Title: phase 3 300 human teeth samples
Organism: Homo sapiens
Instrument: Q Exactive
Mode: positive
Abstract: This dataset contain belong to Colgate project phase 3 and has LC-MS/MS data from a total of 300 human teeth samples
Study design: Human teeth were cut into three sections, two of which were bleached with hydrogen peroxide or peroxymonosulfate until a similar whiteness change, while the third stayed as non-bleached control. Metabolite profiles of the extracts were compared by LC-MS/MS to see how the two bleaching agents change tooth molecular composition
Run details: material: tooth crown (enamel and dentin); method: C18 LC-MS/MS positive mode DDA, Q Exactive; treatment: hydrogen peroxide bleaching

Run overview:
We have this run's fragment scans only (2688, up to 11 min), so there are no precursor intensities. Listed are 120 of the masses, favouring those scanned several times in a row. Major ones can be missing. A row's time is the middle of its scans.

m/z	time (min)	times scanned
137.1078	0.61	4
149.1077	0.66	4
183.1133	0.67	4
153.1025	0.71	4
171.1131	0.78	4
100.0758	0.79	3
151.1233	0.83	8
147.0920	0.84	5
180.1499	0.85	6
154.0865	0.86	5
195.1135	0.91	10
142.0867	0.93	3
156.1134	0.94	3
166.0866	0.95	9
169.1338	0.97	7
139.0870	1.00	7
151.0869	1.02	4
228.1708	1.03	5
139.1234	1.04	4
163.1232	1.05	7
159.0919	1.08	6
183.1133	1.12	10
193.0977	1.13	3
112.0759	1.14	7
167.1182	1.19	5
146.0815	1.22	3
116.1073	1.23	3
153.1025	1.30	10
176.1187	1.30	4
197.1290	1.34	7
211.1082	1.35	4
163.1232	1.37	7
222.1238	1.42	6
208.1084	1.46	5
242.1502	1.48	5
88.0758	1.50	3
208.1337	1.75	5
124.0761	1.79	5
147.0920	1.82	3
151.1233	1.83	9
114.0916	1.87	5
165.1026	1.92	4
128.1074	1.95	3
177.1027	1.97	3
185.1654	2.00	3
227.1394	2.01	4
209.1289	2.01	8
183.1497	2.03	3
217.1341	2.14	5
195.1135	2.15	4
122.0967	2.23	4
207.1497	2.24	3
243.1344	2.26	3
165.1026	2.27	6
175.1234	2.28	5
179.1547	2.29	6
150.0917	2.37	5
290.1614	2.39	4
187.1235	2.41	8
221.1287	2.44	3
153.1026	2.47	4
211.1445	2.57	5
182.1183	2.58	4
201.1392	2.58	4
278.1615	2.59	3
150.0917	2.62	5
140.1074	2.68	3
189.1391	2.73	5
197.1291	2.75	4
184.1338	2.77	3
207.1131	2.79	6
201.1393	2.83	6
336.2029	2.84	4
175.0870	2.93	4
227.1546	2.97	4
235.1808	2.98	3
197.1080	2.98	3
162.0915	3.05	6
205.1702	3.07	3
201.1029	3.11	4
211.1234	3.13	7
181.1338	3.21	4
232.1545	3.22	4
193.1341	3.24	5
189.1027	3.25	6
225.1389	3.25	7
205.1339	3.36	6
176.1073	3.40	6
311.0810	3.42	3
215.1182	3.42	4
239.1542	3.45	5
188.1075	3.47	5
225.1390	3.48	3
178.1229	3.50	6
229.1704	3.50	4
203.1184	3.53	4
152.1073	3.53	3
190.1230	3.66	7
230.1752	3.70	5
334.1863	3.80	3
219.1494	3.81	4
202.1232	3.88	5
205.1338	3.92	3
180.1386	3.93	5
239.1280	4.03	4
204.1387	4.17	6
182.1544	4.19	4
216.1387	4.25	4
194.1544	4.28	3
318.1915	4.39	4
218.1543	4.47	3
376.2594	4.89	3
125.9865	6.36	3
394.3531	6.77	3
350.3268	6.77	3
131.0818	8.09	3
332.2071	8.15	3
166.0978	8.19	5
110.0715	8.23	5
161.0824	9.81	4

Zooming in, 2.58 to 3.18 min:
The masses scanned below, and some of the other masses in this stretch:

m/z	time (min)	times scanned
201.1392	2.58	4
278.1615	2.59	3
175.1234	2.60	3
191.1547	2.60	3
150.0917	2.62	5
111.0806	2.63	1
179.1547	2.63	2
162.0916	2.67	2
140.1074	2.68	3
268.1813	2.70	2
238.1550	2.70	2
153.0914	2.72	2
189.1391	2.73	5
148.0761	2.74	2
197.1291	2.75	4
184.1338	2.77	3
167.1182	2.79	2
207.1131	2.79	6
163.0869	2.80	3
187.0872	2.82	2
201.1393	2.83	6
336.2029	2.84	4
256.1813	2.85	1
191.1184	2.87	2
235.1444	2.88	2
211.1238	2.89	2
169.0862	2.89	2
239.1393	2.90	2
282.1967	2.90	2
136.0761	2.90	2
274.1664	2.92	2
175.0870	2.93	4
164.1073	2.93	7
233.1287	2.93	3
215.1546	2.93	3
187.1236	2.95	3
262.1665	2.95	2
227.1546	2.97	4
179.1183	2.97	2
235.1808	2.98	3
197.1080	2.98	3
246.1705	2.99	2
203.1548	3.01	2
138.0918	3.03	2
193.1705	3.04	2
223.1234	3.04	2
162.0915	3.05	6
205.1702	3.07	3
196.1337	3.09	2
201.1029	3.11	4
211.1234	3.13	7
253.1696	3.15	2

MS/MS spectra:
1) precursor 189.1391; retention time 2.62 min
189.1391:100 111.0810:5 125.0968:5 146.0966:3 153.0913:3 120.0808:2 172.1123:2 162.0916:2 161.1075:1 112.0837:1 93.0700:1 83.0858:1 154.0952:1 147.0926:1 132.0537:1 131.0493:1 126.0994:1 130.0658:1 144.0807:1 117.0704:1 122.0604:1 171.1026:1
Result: Best ion formula, uncertain: C12H17N2+. A better scan would help confirm this.

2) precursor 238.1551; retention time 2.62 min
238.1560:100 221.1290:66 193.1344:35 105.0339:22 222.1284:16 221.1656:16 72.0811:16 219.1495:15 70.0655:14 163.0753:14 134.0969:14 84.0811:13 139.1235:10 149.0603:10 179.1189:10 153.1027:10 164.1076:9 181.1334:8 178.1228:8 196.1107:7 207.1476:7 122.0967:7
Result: The ion is C12H20N3O2+.
Peak assignments:
70.0655 C4H8N+
72.0811 C4H10N+
84.0811 C5H10N+
105.0339 C7H5O+
122.0967 C8H12N+
134.0969 C9H12N+
139.1235 C8H15N2+ (C4H5NO2 lost)
149.0603 C9H9O2+ (C3H11N3 lost)
153.1027 C8H13N2O+ (C4H7NO lost)
163.0753 C10H11O2+ (C2H9N3 lost)
164.1076 C10H14NO+ (C2H6N2O lost)
178.1228 C11H16NO+ (CH4N2O lost)
179.1189 C10H15N2O+ (C2H5NO lost)
181.1334 C10H17N2O+ (C2H3NO lost)
193.1344 C11H17N2O+ (CH3NO lost)
221.1290 C12H17N2O2+ (NH3 lost)
238.1560 precursor

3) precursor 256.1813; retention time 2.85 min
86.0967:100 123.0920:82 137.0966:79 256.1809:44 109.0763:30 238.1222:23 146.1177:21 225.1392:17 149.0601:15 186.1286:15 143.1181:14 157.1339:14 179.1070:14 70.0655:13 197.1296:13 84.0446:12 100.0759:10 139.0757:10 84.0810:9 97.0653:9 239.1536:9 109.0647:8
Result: The ion is C16H22N3+. Another ion of the same compound would help confirm this.
Peak assignments:
70.0655 C4H8N+
84.0810 C5H10N+
86.0967 C5H12N+
109.0763 C6H9N2+
123.0920 C7H11N2+
186.1286 C13H16N+ (C3H6N2 lost)
225.1392 C15H17N2+ (CH5N lost)
256.1809 precursor

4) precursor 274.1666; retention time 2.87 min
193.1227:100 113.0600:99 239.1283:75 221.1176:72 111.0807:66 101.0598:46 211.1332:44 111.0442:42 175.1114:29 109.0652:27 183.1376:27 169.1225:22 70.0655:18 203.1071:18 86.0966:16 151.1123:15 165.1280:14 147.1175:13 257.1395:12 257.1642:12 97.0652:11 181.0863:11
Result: C13H24NO5+; most likely C13H20O5 as [M+NH4]+. No structure assigned.
Peak assignments:
97.0652 C6H9O+
101.0598 C5H9O2+
109.0652 C7H9O+
111.0442 C6H7O2+
111.0807 C7H11O+
113.0600 C6H9O2+
147.1175 C11H15+
151.1123 C10H15O+
165.1280 C11H17O+
169.1225 C10H17O2+
175.1114 C12H15O+
181.0863 C10H13O3+
183.1376 C11H19O2+ (C2H5NO3 lost)
193.1227 C12H17O2+
203.1071 C13H15O2+
211.1332 C12H19O3+ (CH5NO2 lost)
221.1176 C13H17O3+ (2 H2O + NH3 lost)
239.1283 C13H19O4+ (H2O + NH3 lost)
257.1395 C13H21O5+ (NH3 lost)
Structure candidates for C13H20O5 [M+NH4]+, most likely first:
CC1CC(C)(C2OC(=O)C(C)C(O)C2C)OC1=O, p=0.37
CC(=O)C1(C)CC2(O)CC(C)(C(C)=O)OC2(C)O1, p=0.08
something else, p=0.55

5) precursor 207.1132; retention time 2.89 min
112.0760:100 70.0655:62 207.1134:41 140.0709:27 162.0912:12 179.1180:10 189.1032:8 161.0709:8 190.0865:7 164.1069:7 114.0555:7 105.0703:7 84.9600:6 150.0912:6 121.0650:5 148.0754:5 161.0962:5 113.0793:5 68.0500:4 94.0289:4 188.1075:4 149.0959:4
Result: The ion is C11H15N2O2+.
Peak assignments:
68.0500 C4H6N+
70.0655 C4H8N+
105.0703 C8H9+
112.0760 C6H10NO+ (C5H5NO lost)
114.0555 C5H8NO2+ (C6H7N lost)
121.0650 C8H9O+ (C3H6N2O lost)
140.0709 C7H10NO2+ (C4H5N lost)
148.0754 C9H10NO+ (C2H5NO lost)
150.0912 C9H12NO+ (C2H3NO lost)
161.0709 C9H9N2O+ (C2H6O lost)
162.0912 C10H12NO+ (CH3NO lost)
164.1069 C10H14NO+ (HNCO lost)
179.1180 C10H15N2O+ (CO lost)
189.1032 C11H13N2O+ (H2O lost)
190.0865 C11H12NO2+ (NH3 lost)
207.1134 precursor

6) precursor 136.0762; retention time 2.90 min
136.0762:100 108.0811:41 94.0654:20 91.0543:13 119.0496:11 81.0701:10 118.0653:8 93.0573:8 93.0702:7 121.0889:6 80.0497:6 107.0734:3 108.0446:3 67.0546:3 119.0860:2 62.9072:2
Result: The ion is C8H10NO+.
Peak assignments:
67.0546 C5H7+ (C3H3NO lost)
80.0497 C5H6N+ (C3H4O lost)
81.0701 C6H9+ (C2HNO lost)
91.0543 C7H7+ (CH3NO lost)
93.0573 C6H7N+•
93.0702 C7H9+ (HNCO lost)
94.0654 C6H8N+ (C2H2O lost)
108.0446 C6H6NO+ (C2H4 lost)
108.0811 C7H10N+ (CO lost)
118.0653 C8H8N+ (H2O lost)
119.0496 C8H7O+ (NH3 lost)
136.0762 precursor

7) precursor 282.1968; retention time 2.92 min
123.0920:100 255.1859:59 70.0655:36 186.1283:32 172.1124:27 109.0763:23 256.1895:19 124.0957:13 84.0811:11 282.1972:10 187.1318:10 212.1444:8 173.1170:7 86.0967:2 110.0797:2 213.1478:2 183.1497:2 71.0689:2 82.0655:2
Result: The ion is C18H24N3+.
Peak assignments:
70.0655 C4H8N+
84.0811 C5H10N+
109.0763 C6H9N2+
123.0920 C7H11N2+
172.1124 C12H14N+
186.1283 C13H16N+ (C5H8N2 lost)
212.1444 C15H18N+ (C3H6N2 lost)
255.1859 C17H23N2+ (HCN lost)
282.1972 precursor

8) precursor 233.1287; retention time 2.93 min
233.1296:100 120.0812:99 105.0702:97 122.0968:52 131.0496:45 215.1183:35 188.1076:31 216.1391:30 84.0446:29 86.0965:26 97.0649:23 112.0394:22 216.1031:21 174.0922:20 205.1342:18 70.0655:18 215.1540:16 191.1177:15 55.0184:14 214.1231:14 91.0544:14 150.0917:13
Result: C13H17N2O2+; most likely C13H16N2O2 as [M+H]+. No structure assigned.
Peak assignments:
55.0184 C3H3O+
70.0655 C4H8N+
84.0446 C4H6NO+
86.0965 C5H12N+
91.0544 C7H7+
97.0649 C6H9O+
105.0702 C8H9+
112.0394 C5H6NO2+
120.0812 C8H10N+
122.0968 C8H12N+
131.0496 C9H7O+
150.0917 C9H12NO+ (C4H5NO lost)
174.0922 C11H12NO+ (C2H5NO lost)
188.1076 C12H14NO+ (CH3NO lost)
191.1177 C11H15N2O+ (C2H2O lost)
205.1342 C12H17N2O+ (CO lost)
215.1183 C13H15N2O+ (H2O lost)
216.1031 C13H14NO2+ (NH3 lost)
233.1296 precursor

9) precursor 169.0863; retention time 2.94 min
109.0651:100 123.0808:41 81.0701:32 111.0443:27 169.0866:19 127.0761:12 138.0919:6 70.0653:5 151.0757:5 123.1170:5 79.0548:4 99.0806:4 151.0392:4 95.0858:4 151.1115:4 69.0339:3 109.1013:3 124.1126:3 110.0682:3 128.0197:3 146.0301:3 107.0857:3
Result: The ion is C9H13O3+.
Peak assignments:
79.0548 C6H7+ (C3H6O3 lost)
81.0701 C6H9+ (C3H4O3 lost)
95.0858 C7H11+ (C2H2O3 lost)
99.0806 C6H11O+ (C3H2O2 lost)
109.0651 C7H9O+ (C2H4O2 lost)
111.0443 C6H7O2+ (C3H6O lost)
123.0808 C8H11O+ (CH2O2 lost)
127.0761 C7H11O2+ (C2H2O lost)
151.0757 C9H11O2+ (H2O lost)
169.0866 precursor

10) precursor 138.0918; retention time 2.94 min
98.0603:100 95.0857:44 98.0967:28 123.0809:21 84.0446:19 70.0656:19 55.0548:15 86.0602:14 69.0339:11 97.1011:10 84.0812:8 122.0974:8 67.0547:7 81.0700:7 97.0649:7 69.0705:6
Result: The ion is C8H12NO+.
Peak assignments:
55.0548 C4H7+ (C4H5NO lost)
67.0547 C5H7+ (C3H5NO lost)
69.0339 C4H5O+ (C4H7N lost)
69.0705 C5H9+ (C3H3NO lost)
70.0656 C4H8N+ (C4H4O lost)
81.0700 C6H9+ (C2H3NO lost)
84.0446 C4H6NO+ (C4H6 lost)
84.0812 C5H10N+ (C3H2O lost)
86.0602 C4H8NO+ (C4H4 lost)
95.0857 C7H11+ (HNCO lost)
97.0649 C6H9O+ (C2H3N lost)
98.0603 C5H8NO+ (C3H4 lost)

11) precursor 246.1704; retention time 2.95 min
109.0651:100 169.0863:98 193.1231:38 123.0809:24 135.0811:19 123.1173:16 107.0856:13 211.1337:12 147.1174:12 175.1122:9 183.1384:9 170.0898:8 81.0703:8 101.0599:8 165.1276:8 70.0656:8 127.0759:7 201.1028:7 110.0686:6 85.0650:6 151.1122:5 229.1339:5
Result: C12H24NO4+; most likely C12H20O4 as [M+NH4]+. No structure assigned.
Peak assignments:
81.0703 C6H9+
85.0650 C5H9O+
101.0599 C5H9O2+
107.0856 C8H11+
109.0651 C7H9O+
123.0809 C8H11O+
123.1173 C9H15+
127.0759 C7H11O2+
135.0811 C9H11O+
147.1174 C11H15+
151.1122 C10H15O+
165.1276 C11H17O+
169.0863 C9H13O3+
175.1122 C12H15O+
183.1384 C11H19O2+ (CH5NO2 lost)
193.1231 C12H17O2+ (2 H2O + NH3 lost)
211.1337 C12H19O3+ (H2O + NH3 lost)

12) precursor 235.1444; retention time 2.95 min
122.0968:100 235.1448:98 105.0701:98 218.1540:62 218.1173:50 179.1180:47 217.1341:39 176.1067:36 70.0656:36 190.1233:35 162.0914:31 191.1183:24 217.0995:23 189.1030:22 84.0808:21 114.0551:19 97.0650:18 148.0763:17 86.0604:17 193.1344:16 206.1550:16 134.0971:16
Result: C13H19N2O2+; most likely C13H18N2O2 as [M+H]+. No structure assigned.
Peak assignments:
70.0656 C4H8N+
84.0808 C5H10N+
86.0604 C4H8NO+
97.0650 C6H9O+
105.0701 C8H9+
114.0551 C5H8NO2+
122.0968 C8H12N+
134.0971 C9H12N+
148.0763 C9H10NO+ (C4H9NO lost)
162.0914 C10H12NO+ (C3H7NO lost)
176.1067 C11H14NO+ (C2H5NO lost)
179.1180 C10H15N2O+ (C3H4O lost)
189.1030 C11H13N2O+ (C2H6O lost)
190.1233 C12H16NO+ (CH3NO lost)
191.1183 C11H15N2O+ (C2H4O lost)
193.1344 C11H17N2O+ (C2H2O lost)
217.1341 C13H17N2O+ (H2O lost)
218.1173 C13H16NO2+ (NH3 lost)
235.1448 precursor

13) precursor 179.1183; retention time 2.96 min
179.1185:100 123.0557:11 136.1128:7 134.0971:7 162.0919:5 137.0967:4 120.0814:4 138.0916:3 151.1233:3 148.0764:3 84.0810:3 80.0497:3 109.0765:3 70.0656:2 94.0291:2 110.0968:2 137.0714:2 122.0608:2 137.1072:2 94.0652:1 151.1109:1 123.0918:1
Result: The ion is C10H15N2O+.
Peak assignments:
70.0656 C4H8N+
80.0497 C5H6N+ (C5H9NO lost)
84.0810 C5H10N+ (C5H5NO lost)
94.0291 C5H4NO+ (C5H11N lost)
94.0652 C6H8N+ (C4H7NO lost)
109.0765 C6H9N2+ (C4H6O lost)
110.0968 C7H12N+ (C3H3NO lost)
120.0814 C8H10N+ (C2H5NO lost)
122.0608 C7H8NO+ (C3H7N lost)
123.0557 C6H7N2O+ (C4H8 lost)
123.0918 C7H11N2+ (C3H4O lost)
134.0971 C9H12N+ (CH3NO lost)
136.1128 C9H14N+ (HNCO lost)
137.0714 C7H9N2O+ (C3H6 lost)
137.0967 C9H13O+ (CH2N2 lost)
137.1072 C8H13N2+ (C2H2O lost)
138.0916 C8H12NO+ (C2H3N lost)
148.0764 C9H10NO+ (CH5N lost)
151.1233 C9H15N2+ (CO lost)
162.0919 C10H12NO+ (NH3 lost)
179.1185 precursor

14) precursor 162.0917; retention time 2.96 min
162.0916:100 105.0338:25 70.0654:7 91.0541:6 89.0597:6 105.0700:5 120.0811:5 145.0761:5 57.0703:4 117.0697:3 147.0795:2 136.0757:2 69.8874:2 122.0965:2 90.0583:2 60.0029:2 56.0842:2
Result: The ion is C10H12NO+.
Peak assignments:
57.0703 C4H9+
70.0654 C4H8N+ (C6H4O lost)
91.0541 C7H7+ (C3H5NO lost)
105.0338 C7H5O+ (C3H7N lost)
105.0700 C8H9+ (C2H3NO lost)
117.0697 C9H9+ (CH3NO lost)
120.0811 C8H10N+ (C2H2O lost)
136.0757 C8H10NO+ (C2H2 lost)
162.0916 precursor

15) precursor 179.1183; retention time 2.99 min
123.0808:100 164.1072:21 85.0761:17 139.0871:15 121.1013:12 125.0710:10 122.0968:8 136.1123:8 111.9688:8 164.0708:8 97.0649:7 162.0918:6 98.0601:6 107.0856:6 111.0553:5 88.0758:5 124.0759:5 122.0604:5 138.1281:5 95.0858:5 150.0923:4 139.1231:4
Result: The ion is C10H15N2O+.
Peak assignments:
85.0761 C4H9N2+ (C6H6O lost)
88.0758 C4H10NO+ (C6H5N lost)
95.0858 C7H11+ (C3H4N2O lost)
97.0649 C6H9O+ (C4H6N2 lost)
98.0601 C5H8NO+ (C5H7N lost)
107.0856 C8H11+ (C2H4N2O lost)
111.0553 C5H7N2O+ (C5H8 lost)
121.1013 C9H13+ (CH2N2O lost)
122.0604 C7H8NO+ (C3H7N lost)
122.0968 C8H12N+ (C2H3NO lost)
123.0808 C8H11O+ (C2H4N2 lost)
124.0759 C7H10NO+ (C3H5N lost)
125.0710 C6H9N2O+ (C4H6 lost)
136.1123 C9H14N+ (HNCO lost)
139.0871 C7H11N2O+ (C3H4 lost)
150.0923 C9H12NO+ (CH3N lost)
162.0918 C10H12NO+ (NH3 lost)

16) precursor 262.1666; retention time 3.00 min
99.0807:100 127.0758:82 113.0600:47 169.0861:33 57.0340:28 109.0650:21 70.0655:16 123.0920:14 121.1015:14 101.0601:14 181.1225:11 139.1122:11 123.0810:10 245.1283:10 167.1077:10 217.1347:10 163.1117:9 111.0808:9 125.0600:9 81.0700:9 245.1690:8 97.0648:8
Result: C12H24NO5+; most likely C12H20O5 as [M+NH4]+. No structure assigned.
Peak assignments:
57.0340 C3H5O+
81.0700 C6H9+
97.0648 C6H9O+
99.0807 C6H11O+
101.0601 C5H9O2+
109.0650 C7H9O+
111.0808 C7H11O+
113.0600 C6H9O2+
121.1015 C9H13+
123.0810 C8H11O+
125.0600 C7H9O2+
127.0758 C7H11O2+
139.1122 C9H15O+
163.1117 C11H15O+
167.1077 C10H15O2+
169.0861 C9H13O3+
181.1225 C11H17O2+

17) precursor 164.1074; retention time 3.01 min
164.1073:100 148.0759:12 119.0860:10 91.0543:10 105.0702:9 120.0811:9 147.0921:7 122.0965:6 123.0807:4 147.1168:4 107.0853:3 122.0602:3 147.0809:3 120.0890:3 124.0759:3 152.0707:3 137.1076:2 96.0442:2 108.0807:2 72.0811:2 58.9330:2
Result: The ion is C10H14NO+.
Peak assignments:
72.0811 C4H10N+ (C6H4O lost)
91.0543 C7H7+ (C3H7NO lost)
96.0442 C5H6NO+ (C5H8 lost)
105.0702 C8H9+ (C2H5NO lost)
107.0853 C8H11+ (C2H3NO lost)
108.0807 C7H10N+ (C3H4O lost)
119.0860 C9H11+ (CH3NO lost)
120.0811 C8H10N+ (C2H4O lost)
122.0602 C7H8NO+ (C3H6 lost)
122.0965 C8H12N+ (C2H2O lost)
123.0807 C8H11O+ (C2H3N lost)
124.0759 C7H10NO+ (C3H4 lost)
147.0809 C10H11O+ (NH3 lost)
148.0759 C9H10NO+ (CH4 lost)
164.1073 precursor

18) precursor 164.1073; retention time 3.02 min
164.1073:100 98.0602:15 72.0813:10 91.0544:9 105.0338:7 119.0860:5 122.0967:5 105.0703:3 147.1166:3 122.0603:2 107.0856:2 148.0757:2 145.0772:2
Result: The ion is C10H14NO+.
Peak assignments:
72.0813 C4H10N+ (C6H4O lost)
91.0544 C7H7+ (C3H7NO lost)
98.0602 C5H8NO+ (C5H6 lost)
105.0338 C7H5O+ (C3H9N lost)
105.0703 C8H9+ (C2H5NO lost)
107.0856 C8H11+ (C2H3NO lost)
119.0860 C9H11+ (CH3NO lost)
122.0603 C7H8NO+ (C3H6 lost)
122.0967 C8H12N+ (C2H2O lost)
148.0757 C9H10NO+ (CH4 lost)
164.1073 precursor

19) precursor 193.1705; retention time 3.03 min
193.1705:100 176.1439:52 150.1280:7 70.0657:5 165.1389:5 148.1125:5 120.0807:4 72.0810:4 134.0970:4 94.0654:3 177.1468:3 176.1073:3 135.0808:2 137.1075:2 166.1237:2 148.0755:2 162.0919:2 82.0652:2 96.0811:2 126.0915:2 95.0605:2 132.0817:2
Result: C12H21N2+; most likely C12H20N2 as [M+H]+. No structure assigned.
Peak assignments:
70.0657 C4H8N+
72.0810 C4H10N+
94.0654 C6H8N+ (C6H13N lost)
120.0807 C8H10N+ (C4H11N lost)
134.0970 C9H12N+ (C3H9N lost)
137.1075 C8H13N2+ (C4H8 lost)
148.1125 C10H14N+ (C2H7N lost)
150.1280 C10H16N+ (C2H5N lost)
165.1389 C10H17N2+ (C2H4 lost)
176.1439 C12H18N+ (NH3 lost)
193.1705 precursor

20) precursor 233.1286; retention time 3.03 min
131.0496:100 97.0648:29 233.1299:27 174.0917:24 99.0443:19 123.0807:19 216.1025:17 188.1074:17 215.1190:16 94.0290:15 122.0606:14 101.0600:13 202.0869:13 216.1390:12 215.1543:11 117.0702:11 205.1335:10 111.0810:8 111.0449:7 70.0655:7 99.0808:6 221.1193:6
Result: The ion is C13H17N2O2+.
Peak assignments:
70.0655 C4H8N+
94.0290 C5H4NO+
97.0648 C6H9O+
99.0443 C5H7O2+
99.0808 C6H11O+
101.0600 C5H9O2+
111.0449 C6H7O2+
111.0810 C7H11O+
117.0702 C9H9+
122.0606 C7H8NO+
123.0807 C8H11O+
131.0496 C9H7O+
174.0917 C11H12NO+ (C2H5NO lost)
188.1074 C12H14NO+ (CH3NO lost)
202.0869 C12H12NO2+ (CH5N lost)
205.1335 C12H17N2O+ (CO lost)
215.1190 C13H15N2O+ (H2O lost)
216.1025 C13H14NO2+ (NH3 lost)
233.1299 precursor

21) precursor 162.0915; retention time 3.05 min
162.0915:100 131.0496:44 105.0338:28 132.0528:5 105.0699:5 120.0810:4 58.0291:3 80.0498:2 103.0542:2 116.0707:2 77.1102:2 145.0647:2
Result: The ion is C10H12NO+.
Peak assignments:
58.0291 C2H4NO+
80.0498 C5H6N+ (C5H6O lost)
103.0542 C8H7+ (C2H5NO lost)
105.0338 C7H5O+ (C3H7N lost)
105.0699 C8H9+ (C2H3NO lost)
120.0810 C8H10N+ (C2H2O lost)
131.0496 C9H7O+ (CH5N lost)
145.0647 C10H9O+ (NH3 lost)
162.0915 precursor

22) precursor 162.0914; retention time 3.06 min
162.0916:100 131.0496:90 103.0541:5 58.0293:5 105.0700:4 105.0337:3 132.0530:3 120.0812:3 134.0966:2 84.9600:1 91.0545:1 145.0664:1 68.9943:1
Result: The ion is C10H12NO+.
Peak assignments:
58.0293 C2H4NO+
103.0541 C8H7+ (C2H5NO lost)
105.0700 C8H9+ (C2H3NO lost)
131.0496 C9H7O+ (CH5N lost)
162.0916 precursor

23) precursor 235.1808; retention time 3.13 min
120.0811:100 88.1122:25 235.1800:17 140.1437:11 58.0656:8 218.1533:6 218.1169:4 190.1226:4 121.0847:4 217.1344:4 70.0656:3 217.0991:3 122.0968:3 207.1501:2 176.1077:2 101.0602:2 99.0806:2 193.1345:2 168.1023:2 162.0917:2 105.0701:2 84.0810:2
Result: The ion is C14H23N2O+.
Peak assignments:
58.0656 C3H8N+
88.1122 C5H14N+
120.0811 C8H10N+
140.1437 C9H18N+ (C5H5NO lost)
190.1226 C12H16NO+ (C2H7N lost)
235.1800 precursor

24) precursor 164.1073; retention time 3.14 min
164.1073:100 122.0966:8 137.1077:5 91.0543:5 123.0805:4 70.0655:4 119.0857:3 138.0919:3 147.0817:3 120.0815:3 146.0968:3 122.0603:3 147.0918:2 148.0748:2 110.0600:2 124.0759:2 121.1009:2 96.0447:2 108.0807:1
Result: The ion is C10H14NO+.
Peak assignments:
70.0655 C4H8N+ (C6H6O lost)
91.0543 C7H7+ (C3H7NO lost)
96.0447 C5H6NO+ (C5H8 lost)
108.0807 C7H10N+ (C3H4O lost)
110.0600 C6H8NO+ (C4H6 lost)
119.0857 C9H11+ (CH3NO lost)
120.0815 C8H10N+ (C2H4O lost)
121.1009 C9H13+ (HNCO lost)
122.0603 C7H8NO+ (C3H6 lost)
122.0966 C8H12N+ (C2H2O lost)
123.0805 C8H11O+ (C2H3N lost)
124.0759 C7H10NO+ (C3H4 lost)
138.0919 C8H12NO+ (C2H2 lost)
146.0968 C10H12N+ (H2O lost)
147.0817 C10H11O+ (NH3 lost)
164.1073 precursor

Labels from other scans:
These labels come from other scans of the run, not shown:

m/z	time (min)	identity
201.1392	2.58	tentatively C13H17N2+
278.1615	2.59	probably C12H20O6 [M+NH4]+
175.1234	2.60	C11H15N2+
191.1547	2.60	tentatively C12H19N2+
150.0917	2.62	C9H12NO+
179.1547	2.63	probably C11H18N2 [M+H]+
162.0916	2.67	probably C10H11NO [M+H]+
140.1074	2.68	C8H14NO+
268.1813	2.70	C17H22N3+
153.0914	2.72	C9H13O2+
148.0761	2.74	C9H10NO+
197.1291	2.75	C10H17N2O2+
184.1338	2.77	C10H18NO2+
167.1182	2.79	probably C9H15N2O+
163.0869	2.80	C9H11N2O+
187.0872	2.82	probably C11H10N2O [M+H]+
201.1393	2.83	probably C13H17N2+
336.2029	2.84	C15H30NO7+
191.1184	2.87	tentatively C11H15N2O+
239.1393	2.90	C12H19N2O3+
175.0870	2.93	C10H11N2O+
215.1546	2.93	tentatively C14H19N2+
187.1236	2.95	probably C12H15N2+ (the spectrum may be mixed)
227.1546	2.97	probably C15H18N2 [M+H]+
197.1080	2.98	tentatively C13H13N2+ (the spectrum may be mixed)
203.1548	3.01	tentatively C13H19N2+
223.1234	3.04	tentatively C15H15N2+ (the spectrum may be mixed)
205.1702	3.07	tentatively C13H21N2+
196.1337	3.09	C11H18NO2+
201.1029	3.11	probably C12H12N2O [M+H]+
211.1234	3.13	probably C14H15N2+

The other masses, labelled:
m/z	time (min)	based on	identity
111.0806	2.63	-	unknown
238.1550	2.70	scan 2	C12H20N3O2+
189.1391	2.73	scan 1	tentatively C12H17N2+
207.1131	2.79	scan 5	C11H15N2O2+
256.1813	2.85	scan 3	probably C16H22N3+
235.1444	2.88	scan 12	probably C13H18N2O2 [M+H]+
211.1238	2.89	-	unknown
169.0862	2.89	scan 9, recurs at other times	C9H13O3+ (perhaps background, or a peak's tail)
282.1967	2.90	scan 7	C18H24N3+
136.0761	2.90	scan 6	C8H10NO+
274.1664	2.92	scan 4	probably C13H20O5 [M+NH4]+
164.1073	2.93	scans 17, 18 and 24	C10H14NO+
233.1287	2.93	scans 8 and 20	probably C13H16N2O2 [M+H]+
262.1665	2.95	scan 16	probably C12H20O5 [M+NH4]+
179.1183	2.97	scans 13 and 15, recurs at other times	C10H15N2O+ (perhaps background, or a peak's tail)
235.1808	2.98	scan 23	C14H23N2O+
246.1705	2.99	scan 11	probably C12H20O4 [M+NH4]+
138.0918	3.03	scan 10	C8H12NO+
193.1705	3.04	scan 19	probably C12H20N2 [M+H]+
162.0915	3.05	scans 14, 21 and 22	C10H12NO+
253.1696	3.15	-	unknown